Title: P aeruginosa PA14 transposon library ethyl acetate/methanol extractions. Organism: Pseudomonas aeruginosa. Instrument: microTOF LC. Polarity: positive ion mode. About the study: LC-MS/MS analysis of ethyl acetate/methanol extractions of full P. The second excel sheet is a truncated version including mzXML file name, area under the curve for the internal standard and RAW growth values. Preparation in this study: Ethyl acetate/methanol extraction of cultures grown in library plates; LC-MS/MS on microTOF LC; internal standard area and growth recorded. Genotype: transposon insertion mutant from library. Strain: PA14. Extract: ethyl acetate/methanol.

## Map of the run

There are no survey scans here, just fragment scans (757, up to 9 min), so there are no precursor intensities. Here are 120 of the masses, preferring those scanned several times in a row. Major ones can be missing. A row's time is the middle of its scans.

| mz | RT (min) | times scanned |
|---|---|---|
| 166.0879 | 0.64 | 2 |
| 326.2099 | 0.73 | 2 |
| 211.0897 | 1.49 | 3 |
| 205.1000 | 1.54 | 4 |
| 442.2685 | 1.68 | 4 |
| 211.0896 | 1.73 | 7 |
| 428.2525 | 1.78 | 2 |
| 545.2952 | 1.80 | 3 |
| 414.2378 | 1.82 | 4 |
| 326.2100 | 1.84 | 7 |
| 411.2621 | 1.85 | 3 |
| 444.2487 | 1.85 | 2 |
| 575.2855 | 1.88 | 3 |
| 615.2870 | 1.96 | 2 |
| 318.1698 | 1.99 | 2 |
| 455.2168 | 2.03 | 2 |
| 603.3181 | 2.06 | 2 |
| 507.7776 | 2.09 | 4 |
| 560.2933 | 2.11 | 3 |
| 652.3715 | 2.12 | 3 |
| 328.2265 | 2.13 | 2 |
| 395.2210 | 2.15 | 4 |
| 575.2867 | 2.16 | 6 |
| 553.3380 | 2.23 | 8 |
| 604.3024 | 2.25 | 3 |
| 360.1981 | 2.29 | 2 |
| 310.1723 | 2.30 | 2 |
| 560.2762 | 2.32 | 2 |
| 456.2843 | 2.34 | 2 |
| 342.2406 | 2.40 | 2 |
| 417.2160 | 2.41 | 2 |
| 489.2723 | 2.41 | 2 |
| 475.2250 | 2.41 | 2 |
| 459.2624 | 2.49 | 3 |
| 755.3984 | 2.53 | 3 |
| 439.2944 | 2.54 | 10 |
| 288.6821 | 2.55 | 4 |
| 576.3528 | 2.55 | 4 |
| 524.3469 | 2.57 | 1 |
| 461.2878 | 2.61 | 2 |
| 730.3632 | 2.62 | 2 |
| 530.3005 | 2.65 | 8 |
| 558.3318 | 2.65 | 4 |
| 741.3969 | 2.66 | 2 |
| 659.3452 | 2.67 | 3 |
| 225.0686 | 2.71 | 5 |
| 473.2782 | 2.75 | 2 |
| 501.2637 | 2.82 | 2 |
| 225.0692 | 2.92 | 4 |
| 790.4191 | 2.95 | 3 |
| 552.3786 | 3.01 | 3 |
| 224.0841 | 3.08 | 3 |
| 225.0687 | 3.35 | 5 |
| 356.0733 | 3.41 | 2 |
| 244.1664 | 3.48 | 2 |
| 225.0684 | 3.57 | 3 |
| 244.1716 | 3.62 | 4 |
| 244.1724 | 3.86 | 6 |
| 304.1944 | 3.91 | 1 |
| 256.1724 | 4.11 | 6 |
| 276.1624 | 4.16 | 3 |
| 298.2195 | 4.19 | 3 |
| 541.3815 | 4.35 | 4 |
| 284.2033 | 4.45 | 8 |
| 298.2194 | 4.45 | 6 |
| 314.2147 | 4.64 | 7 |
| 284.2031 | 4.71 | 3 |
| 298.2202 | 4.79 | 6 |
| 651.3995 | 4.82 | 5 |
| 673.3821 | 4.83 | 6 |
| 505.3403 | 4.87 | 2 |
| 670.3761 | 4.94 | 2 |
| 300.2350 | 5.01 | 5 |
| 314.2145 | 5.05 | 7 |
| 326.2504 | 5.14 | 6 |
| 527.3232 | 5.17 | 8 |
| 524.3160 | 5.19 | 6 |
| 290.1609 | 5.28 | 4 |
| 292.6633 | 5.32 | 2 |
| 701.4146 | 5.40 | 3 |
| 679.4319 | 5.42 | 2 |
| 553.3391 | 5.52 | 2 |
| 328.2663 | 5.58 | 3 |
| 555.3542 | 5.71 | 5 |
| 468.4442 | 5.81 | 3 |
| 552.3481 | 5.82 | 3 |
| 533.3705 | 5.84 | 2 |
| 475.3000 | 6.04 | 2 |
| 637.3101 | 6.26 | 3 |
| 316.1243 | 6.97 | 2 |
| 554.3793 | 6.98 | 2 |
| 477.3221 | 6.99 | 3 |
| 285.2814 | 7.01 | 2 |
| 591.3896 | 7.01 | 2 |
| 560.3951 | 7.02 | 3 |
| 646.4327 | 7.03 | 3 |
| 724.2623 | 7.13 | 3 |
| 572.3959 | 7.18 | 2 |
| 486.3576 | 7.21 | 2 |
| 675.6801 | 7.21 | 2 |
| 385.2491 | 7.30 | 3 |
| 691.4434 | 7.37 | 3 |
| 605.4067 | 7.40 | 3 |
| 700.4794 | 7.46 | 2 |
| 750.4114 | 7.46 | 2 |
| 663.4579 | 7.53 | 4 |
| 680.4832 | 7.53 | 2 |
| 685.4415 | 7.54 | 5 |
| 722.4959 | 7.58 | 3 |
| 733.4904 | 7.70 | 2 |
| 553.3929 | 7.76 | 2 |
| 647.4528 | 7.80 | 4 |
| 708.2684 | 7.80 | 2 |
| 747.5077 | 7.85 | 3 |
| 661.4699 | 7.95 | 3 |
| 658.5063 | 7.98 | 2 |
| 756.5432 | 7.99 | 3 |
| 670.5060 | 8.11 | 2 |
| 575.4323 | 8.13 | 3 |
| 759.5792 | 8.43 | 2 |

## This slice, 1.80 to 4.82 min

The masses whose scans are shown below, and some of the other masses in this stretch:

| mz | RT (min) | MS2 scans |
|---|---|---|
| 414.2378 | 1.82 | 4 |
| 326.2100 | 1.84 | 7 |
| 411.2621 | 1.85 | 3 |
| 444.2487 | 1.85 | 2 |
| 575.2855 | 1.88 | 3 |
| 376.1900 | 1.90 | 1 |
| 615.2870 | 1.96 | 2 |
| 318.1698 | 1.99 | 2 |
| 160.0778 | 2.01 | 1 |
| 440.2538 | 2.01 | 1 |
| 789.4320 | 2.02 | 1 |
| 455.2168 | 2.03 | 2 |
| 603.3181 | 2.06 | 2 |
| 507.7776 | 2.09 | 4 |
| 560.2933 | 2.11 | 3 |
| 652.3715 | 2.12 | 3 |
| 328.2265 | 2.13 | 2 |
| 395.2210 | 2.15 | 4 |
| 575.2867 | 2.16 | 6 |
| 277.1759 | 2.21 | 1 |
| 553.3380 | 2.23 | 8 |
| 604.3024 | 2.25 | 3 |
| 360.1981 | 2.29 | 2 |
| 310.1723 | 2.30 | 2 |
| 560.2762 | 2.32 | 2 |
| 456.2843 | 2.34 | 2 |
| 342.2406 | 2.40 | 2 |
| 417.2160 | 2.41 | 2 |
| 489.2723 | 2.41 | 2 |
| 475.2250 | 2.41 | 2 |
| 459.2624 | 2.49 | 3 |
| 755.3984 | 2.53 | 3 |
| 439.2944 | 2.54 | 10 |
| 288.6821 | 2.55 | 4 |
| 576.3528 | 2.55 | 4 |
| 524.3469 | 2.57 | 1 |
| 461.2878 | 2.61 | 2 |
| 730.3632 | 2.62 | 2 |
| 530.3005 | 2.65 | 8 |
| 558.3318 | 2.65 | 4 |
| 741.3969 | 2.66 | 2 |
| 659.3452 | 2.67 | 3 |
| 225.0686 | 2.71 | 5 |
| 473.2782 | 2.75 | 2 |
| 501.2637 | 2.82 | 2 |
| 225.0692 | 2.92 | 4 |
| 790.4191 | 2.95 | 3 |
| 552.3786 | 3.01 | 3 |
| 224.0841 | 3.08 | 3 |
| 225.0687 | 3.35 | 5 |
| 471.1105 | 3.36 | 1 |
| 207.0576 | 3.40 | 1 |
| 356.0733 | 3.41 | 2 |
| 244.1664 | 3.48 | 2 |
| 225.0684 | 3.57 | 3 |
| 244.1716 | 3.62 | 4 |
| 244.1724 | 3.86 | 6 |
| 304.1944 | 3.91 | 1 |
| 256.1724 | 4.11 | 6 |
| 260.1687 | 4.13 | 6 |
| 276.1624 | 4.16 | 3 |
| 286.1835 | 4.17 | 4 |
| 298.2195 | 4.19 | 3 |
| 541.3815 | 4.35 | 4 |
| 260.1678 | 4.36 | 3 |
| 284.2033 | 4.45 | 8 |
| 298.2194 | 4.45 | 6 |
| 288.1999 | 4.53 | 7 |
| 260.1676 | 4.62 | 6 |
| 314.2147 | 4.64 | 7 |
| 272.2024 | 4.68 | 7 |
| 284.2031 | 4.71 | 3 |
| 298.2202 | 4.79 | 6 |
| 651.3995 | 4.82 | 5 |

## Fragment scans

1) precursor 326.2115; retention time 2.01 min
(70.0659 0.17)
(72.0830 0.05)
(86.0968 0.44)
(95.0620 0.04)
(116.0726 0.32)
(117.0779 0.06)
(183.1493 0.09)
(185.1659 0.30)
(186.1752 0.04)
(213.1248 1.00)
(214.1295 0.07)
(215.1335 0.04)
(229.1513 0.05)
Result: Tentatively Ile-Pro-Pro, CCC(C)C(N)C(=O)N1CCCC1C(=O)N1CCCC1C(=O)O or a related isomer (C16H27N3O4, [M+H]+).
Structure candidates for C16H27N3O4 [M+H]+, most likely first:
  Ile-Pro-Pro, CCC(C)C(N)C(=O)N1CCCC1C(=O)N1CCCC1C(=O)O: 0.32
  Leu-Pro-Pro, CC(C)CC(N)C(=O)N1CCCC1C(=O)N1CCCC1C(=O)O: 0.26
  other: 0.42

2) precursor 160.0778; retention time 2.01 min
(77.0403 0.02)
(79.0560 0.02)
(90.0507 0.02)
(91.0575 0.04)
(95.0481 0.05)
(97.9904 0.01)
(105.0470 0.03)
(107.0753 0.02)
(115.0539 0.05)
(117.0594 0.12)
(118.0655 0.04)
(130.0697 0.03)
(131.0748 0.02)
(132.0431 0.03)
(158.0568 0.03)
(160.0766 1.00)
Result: C10H10NO+; most likely C10H9NO as [M+H]+. No structure assigned.

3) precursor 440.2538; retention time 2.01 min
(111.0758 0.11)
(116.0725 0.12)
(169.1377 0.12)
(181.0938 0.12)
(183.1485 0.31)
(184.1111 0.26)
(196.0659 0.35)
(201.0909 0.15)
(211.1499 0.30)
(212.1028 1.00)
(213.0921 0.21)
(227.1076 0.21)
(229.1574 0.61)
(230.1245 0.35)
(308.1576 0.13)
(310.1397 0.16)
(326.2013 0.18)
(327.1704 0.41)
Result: C20H34N5O6+; most likely C20H33N5O6 as [M+H]+. No structure assigned. This scan alone may not settle the call.
Structure candidates for C20H33N5O6 [M+H]+, most likely first:
  CCC(C)C(N)C(=O)N1CCCC1C(=O)NC(CC(N)=O)C(=O)N1CCCC1C(=O)O (in silico): 0.05
  CC(C)CC(N)C(=O)N1CCCC1C(=O)NC(CC(N)=O)C(=O)N1CCCC1C(=O)O (in silico): 0.05
  other: 0.90

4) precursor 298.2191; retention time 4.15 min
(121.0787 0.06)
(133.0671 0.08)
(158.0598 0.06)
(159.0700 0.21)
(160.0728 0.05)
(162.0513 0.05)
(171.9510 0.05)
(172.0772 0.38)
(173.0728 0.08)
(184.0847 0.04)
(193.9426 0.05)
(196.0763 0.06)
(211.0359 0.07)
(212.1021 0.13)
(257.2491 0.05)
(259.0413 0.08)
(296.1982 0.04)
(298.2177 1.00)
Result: Best ion formula, uncertain: C20H28NO+.

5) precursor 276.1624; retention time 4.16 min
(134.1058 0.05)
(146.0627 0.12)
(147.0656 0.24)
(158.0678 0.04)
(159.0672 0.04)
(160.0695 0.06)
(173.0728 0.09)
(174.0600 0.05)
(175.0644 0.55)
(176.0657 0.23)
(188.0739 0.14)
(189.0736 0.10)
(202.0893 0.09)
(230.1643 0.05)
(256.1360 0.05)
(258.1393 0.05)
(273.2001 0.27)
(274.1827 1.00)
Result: Best ion formula, uncertain: C16H22NO3+. This scan alone may not settle the call. Some main peaks are unassigned, so the spectrum may be mixed.

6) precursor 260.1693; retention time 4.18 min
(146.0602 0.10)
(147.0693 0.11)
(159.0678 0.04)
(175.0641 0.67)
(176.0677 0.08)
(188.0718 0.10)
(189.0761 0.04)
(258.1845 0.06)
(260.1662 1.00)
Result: C16H22NO2+; most likely C16H21NO2 as [M+H]+. No structure assigned.
Structure candidates for C16H21NO2 [M+H]+, most likely first:
  2-heptyl-3-hydroxy-4(1H)-Quinolone, CCCCCCCc1nc2ccccc2c(O)c1O: 0.25
  other: 0.75

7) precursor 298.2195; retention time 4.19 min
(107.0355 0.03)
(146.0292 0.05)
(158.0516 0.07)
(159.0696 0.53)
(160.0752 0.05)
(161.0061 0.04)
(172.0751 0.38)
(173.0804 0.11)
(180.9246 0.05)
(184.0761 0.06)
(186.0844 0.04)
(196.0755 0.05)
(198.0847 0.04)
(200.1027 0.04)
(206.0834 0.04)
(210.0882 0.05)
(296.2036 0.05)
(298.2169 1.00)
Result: Best ion formula, uncertain: C20H28NO+.
Structure candidates for C20H27NO [M+H]+, most likely first:
  2-[(Z)-undec-4-enyl]-1H-quinolin-4-one, CCCCCCC=CCCCc1cc(=O)c2ccccc2[nH]1: 0.07
  2-undec-3-enyl-1H-quinolin-4-one, CCCCCCCC=CCCc1cc(=O)c2ccccc2[nH]1: 0.05
  other: 0.88

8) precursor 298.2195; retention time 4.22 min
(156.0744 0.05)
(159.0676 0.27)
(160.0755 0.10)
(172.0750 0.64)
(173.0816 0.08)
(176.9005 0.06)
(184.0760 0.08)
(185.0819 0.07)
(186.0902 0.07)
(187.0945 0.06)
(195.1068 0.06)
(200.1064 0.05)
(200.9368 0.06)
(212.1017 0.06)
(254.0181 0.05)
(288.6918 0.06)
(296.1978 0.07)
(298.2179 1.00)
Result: Tentatively CCCCCCCCC=CCc1cc(=O)c2ccccc2[nH]1 or a related isomer (C20H27NO, [M+H]+). Likely class: Quinolines and derivatives.
Structure candidates for C20H27NO [M+H]+, most likely first:
  CCCCCCCCC=CCc1cc(=O)c2ccccc2[nH]1: 0.48
  2-[(E)-dec-1-enyl]-1-methylquinolin-4-one, CCCCCCCCC=Cc1cc(=O)c2ccccc2n1C: 0.06
  2-octyl-1-prop-1-enylquinolin-4-one, CC=Cn1c(CCCCCCCC)cc(=O)c2ccccc21: 0.04
  other: 0.42

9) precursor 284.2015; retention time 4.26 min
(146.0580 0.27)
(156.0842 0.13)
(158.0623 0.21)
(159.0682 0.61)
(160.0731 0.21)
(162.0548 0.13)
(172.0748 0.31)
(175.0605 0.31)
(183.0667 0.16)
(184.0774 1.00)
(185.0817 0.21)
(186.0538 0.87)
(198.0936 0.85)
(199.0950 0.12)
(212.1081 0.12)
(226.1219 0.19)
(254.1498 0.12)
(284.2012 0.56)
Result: C19H26NO+; most likely C19H25NO as [M+H]+. No structure assigned.

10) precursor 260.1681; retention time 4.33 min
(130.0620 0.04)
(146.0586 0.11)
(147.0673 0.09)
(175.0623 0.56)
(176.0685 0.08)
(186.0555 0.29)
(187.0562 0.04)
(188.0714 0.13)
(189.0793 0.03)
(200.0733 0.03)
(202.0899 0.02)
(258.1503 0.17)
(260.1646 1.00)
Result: C16H22NO2+; most likely C16H21NO2 as [M+H]+. No structure assigned.
Structure candidates for C16H21NO2 [M+H]+, most likely first:
  2-heptyl-3-hydroxy-4(1H)-Quinolone, CCCCCCCc1nc2ccccc2c(O)c1O: 0.24
  other: 0.76

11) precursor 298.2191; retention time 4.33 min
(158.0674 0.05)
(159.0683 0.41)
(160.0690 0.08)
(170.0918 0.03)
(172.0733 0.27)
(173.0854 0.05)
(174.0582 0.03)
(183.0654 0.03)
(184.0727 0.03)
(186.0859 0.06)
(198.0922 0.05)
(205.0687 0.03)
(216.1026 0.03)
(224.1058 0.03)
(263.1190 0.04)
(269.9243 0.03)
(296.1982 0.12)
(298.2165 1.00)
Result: Best ion formula, uncertain: C20H28NO+. This scan alone may not settle the call.

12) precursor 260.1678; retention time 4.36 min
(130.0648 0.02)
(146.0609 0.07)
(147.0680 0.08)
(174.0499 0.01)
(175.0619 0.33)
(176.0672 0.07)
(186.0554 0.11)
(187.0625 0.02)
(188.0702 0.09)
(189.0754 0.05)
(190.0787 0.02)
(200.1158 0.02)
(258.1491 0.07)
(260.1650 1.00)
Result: C16H22NO2+; most likely C16H21NO2 as [M+H]+. No structure assigned.
Structure candidates for C16H21NO2 [M+H]+, most likely first:
  2-heptyl-3-hydroxy-4(1H)-Quinolone, CCCCCCCc1nc2ccccc2c(O)c1O: 0.38
  other: 0.62

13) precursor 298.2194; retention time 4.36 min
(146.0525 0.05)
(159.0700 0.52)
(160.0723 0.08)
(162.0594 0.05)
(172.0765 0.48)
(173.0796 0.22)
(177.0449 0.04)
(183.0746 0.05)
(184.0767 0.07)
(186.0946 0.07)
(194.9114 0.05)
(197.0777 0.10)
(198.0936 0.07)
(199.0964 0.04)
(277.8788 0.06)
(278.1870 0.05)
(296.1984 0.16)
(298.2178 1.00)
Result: Best ion formula, uncertain: C20H28NO+. This scan alone may not settle the call.

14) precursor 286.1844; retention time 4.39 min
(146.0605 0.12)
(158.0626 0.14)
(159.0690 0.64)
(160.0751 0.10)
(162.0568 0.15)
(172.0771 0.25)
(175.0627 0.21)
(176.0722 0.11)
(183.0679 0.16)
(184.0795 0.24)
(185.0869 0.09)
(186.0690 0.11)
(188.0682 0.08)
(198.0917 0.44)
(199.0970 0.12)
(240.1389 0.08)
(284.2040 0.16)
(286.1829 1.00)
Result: Tentatively 1-hydroxy-2-(non-1-en-1-yl)quinolin-4-one, CCCCCCCC=Cc1cc(=O)c2ccccc2n1O (C18H23NO2, [M+H]+).
Structure candidates for C18H23NO2 [M+H]+, most likely first:
  1-hydroxy-2-(non-1-en-1-yl)quinolin-4-one, CCCCCCCC=Cc1cc(=O)c2ccccc2n1O: 0.57
  CCCCCC=CCc1c(C)c(O)c2ccccc2[n+]1[O-]: 0.17
  other: 0.26

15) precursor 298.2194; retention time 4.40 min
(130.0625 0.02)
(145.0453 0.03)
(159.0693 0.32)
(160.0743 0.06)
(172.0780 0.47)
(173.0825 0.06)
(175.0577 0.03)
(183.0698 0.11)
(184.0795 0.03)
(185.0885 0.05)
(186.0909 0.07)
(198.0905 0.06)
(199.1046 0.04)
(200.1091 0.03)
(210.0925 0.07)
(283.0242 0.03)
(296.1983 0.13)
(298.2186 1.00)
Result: C20H28NO+; most likely C20H27NO as [M+H]+. No structure assigned.

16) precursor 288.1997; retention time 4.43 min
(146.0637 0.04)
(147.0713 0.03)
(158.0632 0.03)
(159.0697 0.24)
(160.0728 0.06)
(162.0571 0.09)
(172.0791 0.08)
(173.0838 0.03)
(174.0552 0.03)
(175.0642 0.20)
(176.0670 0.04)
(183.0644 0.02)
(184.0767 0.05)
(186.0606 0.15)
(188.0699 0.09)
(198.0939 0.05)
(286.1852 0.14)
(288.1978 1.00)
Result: Best ion formula, uncertain: C18H26NO2+. This scan alone may not settle the call.

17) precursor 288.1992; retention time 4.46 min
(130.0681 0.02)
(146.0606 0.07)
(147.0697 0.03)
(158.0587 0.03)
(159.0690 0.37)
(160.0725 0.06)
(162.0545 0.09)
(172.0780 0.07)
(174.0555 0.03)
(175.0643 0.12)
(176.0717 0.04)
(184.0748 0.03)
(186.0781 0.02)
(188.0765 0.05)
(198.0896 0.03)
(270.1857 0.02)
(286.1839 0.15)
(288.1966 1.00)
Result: Ion formula C18H26NO2+; adduct and structure open. This scan alone may not settle the call.

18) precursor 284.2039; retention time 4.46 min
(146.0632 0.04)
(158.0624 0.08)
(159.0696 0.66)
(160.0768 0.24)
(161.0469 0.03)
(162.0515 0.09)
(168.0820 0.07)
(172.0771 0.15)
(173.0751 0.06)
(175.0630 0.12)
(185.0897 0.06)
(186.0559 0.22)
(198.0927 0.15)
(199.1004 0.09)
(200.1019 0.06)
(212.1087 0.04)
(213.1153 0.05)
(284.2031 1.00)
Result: C19H26NO+; most likely C19H25NO as [M+H]+. No structure assigned. Likely class: Quinolines and derivatives.
Structure candidates for C19H25NO [M+H]+, most likely first:
  CCCCCCCCC=Cc1cc(=O)c2ccccc2[nH]1 (in silico): 0.13
  3-methyl-2-[(E)-non-1-enyl]-1H-quinolin-4-one, CCCCCCCC=Cc1[nH]c2ccccc2c(=O)c1C: 0.03
  other: 0.84

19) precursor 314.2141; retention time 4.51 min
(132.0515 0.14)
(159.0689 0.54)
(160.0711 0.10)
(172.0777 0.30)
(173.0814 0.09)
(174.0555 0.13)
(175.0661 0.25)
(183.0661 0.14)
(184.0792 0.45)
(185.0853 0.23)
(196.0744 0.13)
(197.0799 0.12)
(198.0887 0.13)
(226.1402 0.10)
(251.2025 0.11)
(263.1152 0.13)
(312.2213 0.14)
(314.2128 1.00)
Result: Best ion formula, uncertain: C20H28NO2+.

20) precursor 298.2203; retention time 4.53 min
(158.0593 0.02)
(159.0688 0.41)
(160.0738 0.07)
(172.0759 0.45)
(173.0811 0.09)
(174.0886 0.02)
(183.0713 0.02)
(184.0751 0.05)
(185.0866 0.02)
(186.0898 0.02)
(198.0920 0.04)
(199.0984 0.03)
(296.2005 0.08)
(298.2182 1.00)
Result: Tentatively CCCCCCCCC=CCc1cc(=O)c2ccccc2[nH]1 or a related isomer (C20H27NO, [M+H]+).

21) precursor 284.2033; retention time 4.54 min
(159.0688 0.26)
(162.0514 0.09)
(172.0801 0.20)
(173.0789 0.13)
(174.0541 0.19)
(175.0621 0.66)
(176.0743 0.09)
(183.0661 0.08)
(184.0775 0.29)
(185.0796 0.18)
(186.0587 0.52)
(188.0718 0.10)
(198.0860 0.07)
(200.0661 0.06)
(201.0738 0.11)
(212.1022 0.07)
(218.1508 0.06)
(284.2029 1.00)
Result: Best ion formula, uncertain: C19H26NO+. This scan alone may not settle the call. Some main peaks are unassigned, so the spectrum may be mixed.

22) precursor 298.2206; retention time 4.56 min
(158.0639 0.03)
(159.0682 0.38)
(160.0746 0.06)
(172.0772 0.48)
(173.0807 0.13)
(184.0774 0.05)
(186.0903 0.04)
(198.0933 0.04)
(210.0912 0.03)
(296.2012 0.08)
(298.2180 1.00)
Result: Tentatively CCCCCCCCC=CCc1cc(=O)c2ccccc2[nH]1 or a related isomer (C20H27NO, [M+H]+).

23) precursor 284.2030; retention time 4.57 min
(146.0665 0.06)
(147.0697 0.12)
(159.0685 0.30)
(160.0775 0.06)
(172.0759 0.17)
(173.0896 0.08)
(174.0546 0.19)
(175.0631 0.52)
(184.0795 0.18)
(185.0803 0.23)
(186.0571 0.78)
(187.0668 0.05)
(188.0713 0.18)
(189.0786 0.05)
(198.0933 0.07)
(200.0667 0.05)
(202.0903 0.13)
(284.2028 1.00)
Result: Reads as calcium adduct ion (CaC13H30N3O+).

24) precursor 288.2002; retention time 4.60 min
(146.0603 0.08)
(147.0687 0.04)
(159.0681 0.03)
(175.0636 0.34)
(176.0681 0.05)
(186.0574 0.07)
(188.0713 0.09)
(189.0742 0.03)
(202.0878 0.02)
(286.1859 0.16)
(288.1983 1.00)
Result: Reads as calcium adduct ion (CaC17H30N+).

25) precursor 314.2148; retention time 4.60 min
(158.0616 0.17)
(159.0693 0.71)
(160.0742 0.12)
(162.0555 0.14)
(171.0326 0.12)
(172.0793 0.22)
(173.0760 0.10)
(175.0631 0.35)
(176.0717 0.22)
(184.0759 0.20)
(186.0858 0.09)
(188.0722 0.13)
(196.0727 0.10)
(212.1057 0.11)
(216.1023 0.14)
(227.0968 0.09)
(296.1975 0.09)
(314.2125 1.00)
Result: C20H28NO2+; most likely C20H27NO2 as [M+H]+. No structure assigned.

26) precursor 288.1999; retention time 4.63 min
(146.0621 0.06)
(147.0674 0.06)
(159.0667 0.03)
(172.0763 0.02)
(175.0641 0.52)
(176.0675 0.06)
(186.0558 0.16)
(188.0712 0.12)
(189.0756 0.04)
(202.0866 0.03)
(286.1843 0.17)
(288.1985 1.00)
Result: Best ion formula, uncertain: C18H26NO2+. This scan alone may not settle the call.

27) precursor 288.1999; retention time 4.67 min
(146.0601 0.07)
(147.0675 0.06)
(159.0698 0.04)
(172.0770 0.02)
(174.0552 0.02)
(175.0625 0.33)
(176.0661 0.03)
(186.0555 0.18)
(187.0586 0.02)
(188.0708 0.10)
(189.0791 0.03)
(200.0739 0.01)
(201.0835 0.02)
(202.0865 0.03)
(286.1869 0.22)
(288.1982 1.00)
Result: Reads as magnesium adduct ion (MgC14H29N2ONa+).

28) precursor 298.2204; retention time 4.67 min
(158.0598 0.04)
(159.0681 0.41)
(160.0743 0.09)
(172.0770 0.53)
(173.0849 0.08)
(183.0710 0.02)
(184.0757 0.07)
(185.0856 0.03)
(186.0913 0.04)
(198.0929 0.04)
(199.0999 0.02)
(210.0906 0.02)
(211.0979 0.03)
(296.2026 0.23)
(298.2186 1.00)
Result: Best ion formula, uncertain: C20H28NO+. This scan alone may not settle the call.
Structure candidates for C20H27NO [M+H]+, most likely first:
  2-[(Z)-undec-4-enyl]-1H-quinolin-4-one, CCCCCCC=CCCCc1cc(=O)c2ccccc2[nH]1: 0.10
  2-undec-3-enyl-1H-quinolin-4-one, CCCCCCCC=CCCc1cc(=O)c2ccccc2[nH]1: 0.04
  other: 0.86

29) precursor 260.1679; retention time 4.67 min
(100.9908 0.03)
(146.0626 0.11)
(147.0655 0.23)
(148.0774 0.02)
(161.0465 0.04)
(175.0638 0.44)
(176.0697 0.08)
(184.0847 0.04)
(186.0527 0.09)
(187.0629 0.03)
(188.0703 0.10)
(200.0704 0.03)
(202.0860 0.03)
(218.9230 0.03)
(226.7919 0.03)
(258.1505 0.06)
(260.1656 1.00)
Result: C16H22NO2+; most likely C16H21NO2 as [M+H]+. No structure assigned.

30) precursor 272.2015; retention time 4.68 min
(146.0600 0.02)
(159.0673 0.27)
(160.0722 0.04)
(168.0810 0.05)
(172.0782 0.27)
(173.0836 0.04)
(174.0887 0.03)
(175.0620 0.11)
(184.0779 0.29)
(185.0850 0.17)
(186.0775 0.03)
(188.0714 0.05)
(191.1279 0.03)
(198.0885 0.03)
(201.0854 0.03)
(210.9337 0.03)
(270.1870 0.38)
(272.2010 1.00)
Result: Best ion formula, uncertain: C18H26NO+. This scan alone may not settle the call.

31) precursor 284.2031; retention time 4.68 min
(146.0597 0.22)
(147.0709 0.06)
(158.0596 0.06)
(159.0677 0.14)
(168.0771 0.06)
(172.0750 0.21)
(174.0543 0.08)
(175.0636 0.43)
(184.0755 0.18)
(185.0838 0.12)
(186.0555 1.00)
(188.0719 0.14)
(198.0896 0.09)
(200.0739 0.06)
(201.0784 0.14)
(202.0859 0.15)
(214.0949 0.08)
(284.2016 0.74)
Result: Reads as calcium adduct ion (CaC13H30N3O+).

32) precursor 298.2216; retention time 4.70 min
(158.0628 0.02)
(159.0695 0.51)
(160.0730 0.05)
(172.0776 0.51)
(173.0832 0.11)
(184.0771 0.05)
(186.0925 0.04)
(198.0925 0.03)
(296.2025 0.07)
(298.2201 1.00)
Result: Tentatively CCCCCCCCC=CCc1cc(=O)c2ccccc2[nH]1 or a related isomer (C20H27NO, [M+H]+).

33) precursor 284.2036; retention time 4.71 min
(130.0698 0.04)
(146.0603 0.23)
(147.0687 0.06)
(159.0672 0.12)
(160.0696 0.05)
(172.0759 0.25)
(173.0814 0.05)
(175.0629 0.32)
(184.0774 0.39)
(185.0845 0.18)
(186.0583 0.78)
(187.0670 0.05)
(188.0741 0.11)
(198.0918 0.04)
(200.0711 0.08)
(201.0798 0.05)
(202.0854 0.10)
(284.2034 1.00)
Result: Reads as calcium adduct ion (CaC13H30N3O+).

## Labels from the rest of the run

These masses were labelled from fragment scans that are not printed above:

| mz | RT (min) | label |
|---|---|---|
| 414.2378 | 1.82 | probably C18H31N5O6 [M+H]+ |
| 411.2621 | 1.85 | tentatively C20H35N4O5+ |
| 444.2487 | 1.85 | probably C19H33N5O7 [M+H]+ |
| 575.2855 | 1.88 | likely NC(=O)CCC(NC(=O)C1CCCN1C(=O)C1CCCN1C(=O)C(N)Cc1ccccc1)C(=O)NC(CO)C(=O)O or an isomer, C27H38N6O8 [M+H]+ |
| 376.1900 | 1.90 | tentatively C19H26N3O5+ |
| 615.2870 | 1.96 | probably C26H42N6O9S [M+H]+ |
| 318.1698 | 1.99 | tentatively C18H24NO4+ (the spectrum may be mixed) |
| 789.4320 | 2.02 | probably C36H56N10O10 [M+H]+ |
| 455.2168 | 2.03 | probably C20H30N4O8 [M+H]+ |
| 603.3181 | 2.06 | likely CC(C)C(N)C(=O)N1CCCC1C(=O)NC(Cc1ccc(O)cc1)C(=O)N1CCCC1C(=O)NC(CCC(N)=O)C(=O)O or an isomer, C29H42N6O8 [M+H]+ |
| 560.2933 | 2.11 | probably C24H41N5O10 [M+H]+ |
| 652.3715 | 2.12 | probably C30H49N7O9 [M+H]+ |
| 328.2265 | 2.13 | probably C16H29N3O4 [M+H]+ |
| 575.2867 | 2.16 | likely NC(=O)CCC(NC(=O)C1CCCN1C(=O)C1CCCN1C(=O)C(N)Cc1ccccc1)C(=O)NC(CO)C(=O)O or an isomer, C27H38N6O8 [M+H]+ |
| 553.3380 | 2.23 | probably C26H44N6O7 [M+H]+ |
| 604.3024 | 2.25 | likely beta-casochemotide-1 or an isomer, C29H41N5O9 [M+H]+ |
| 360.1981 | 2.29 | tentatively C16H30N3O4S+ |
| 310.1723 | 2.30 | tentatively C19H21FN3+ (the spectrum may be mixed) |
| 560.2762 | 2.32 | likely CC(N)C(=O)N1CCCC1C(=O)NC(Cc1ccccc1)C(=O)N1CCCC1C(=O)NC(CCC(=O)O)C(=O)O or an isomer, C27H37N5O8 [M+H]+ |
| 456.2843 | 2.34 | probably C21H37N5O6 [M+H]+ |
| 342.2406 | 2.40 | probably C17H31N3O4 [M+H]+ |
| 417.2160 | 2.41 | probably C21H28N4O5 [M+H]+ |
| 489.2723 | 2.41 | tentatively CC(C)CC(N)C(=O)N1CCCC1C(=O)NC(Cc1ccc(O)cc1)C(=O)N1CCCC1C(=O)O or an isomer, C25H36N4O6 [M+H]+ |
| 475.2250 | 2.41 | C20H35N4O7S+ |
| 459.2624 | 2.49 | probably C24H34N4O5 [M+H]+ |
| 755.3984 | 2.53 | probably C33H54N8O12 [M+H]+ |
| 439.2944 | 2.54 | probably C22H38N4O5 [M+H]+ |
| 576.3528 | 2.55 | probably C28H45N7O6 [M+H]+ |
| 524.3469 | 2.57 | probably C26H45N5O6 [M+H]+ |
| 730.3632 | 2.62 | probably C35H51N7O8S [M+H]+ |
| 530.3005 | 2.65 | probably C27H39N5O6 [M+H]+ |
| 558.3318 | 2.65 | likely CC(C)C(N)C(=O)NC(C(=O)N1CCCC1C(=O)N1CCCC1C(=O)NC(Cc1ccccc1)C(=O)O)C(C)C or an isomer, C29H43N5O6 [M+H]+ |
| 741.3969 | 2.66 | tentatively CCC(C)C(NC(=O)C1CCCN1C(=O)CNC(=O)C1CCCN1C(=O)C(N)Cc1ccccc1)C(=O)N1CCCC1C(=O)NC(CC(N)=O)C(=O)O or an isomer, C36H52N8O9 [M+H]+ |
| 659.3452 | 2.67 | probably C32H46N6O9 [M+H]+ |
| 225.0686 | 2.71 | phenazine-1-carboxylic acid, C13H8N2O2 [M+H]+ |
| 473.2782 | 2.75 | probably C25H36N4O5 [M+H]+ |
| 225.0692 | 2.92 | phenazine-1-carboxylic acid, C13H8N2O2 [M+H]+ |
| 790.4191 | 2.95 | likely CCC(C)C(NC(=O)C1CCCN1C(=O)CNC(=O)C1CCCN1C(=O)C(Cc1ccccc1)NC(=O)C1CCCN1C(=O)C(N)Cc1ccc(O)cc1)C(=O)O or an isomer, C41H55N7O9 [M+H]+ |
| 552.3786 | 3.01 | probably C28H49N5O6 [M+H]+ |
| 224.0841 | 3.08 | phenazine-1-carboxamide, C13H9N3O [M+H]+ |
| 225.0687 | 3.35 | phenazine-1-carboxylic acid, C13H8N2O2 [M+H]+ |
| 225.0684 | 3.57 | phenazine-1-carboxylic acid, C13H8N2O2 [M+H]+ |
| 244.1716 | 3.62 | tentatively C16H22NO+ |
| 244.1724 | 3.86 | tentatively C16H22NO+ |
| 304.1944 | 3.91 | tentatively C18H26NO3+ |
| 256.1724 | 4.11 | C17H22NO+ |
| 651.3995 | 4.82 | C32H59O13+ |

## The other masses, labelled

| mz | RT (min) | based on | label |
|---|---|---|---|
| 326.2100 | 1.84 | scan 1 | tentatively Ile-Pro-Pro or an isomer, C16H27N3O4 [M+H]+ |
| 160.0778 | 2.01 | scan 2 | probably C10H9NO [M+H]+ |
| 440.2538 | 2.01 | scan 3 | probably C20H33N5O6 [M+H]+ |
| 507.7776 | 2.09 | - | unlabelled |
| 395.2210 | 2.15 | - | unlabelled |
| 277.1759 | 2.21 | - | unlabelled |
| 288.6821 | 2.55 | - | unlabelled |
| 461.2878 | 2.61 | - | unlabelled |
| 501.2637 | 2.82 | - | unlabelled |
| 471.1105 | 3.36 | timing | probably [2M+Na]+ of the molecule that gives 225.0687 (phenazine-1-carboxylic acid) |
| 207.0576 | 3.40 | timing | probably [M+H-H2O]+ of the molecule that gives 225.0687 (phenazine-1-carboxylic acid) |
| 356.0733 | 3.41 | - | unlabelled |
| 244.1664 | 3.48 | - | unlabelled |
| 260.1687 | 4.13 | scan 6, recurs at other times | probably C16H21NO2 [M+H]+ (perhaps background, or a peak's tail) |
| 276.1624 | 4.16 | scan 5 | tentatively C16H22NO3+ (the spectrum may be mixed) |
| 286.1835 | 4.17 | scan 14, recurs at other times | tentatively 1-hydroxy-2-(non-1-en-1-yl)quinolin-4-one, C18H23NO2 [M+H]+ (perhaps background, or a peak's tail) |
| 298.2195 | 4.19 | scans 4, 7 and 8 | tentatively CCCCCCCCC=CCc1cc(=O)c2ccccc2[nH]1 or an isomer, C20H27NO [M+H]+ |
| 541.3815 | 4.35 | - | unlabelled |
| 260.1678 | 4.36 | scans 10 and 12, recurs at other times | probably C16H21NO2 [M+H]+ (perhaps background, or a peak's tail) |
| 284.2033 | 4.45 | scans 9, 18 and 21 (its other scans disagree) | probably C19H25NO [M+H]+ |
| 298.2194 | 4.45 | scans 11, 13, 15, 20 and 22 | tentatively CCCCCCCCC=CCc1cc(=O)c2ccccc2[nH]1 or an isomer, C20H27NO [M+H]+ |
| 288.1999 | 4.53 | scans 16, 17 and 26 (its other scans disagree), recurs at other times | tentatively C18H26NO2+ (perhaps background, or a peak's tail) |
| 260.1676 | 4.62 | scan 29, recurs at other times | probably C16H21NO2 [M+H]+ (perhaps background, or a peak's tail) |
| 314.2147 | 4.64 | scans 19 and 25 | probably C20H27NO2 [M+H]+ |
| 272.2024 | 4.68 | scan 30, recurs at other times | tentatively C18H26NO+ (perhaps background, or a peak's tail) |
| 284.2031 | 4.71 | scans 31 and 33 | probably a calcium adduct ion |
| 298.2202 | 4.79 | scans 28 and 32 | tentatively CCCCCCCCC=CCc1cc(=O)c2ccccc2[nH]1 or an isomer, C20H27NO [M+H]+ |

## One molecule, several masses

- At 3.35 min, 3 masses probably come from one molecule, phenazine-1-carboxylic acid (C13H8N2O2): 225.0687 [M+H]+, 207.0576 [M+H-H2O]+ and 471.1105 [2M+Na]+.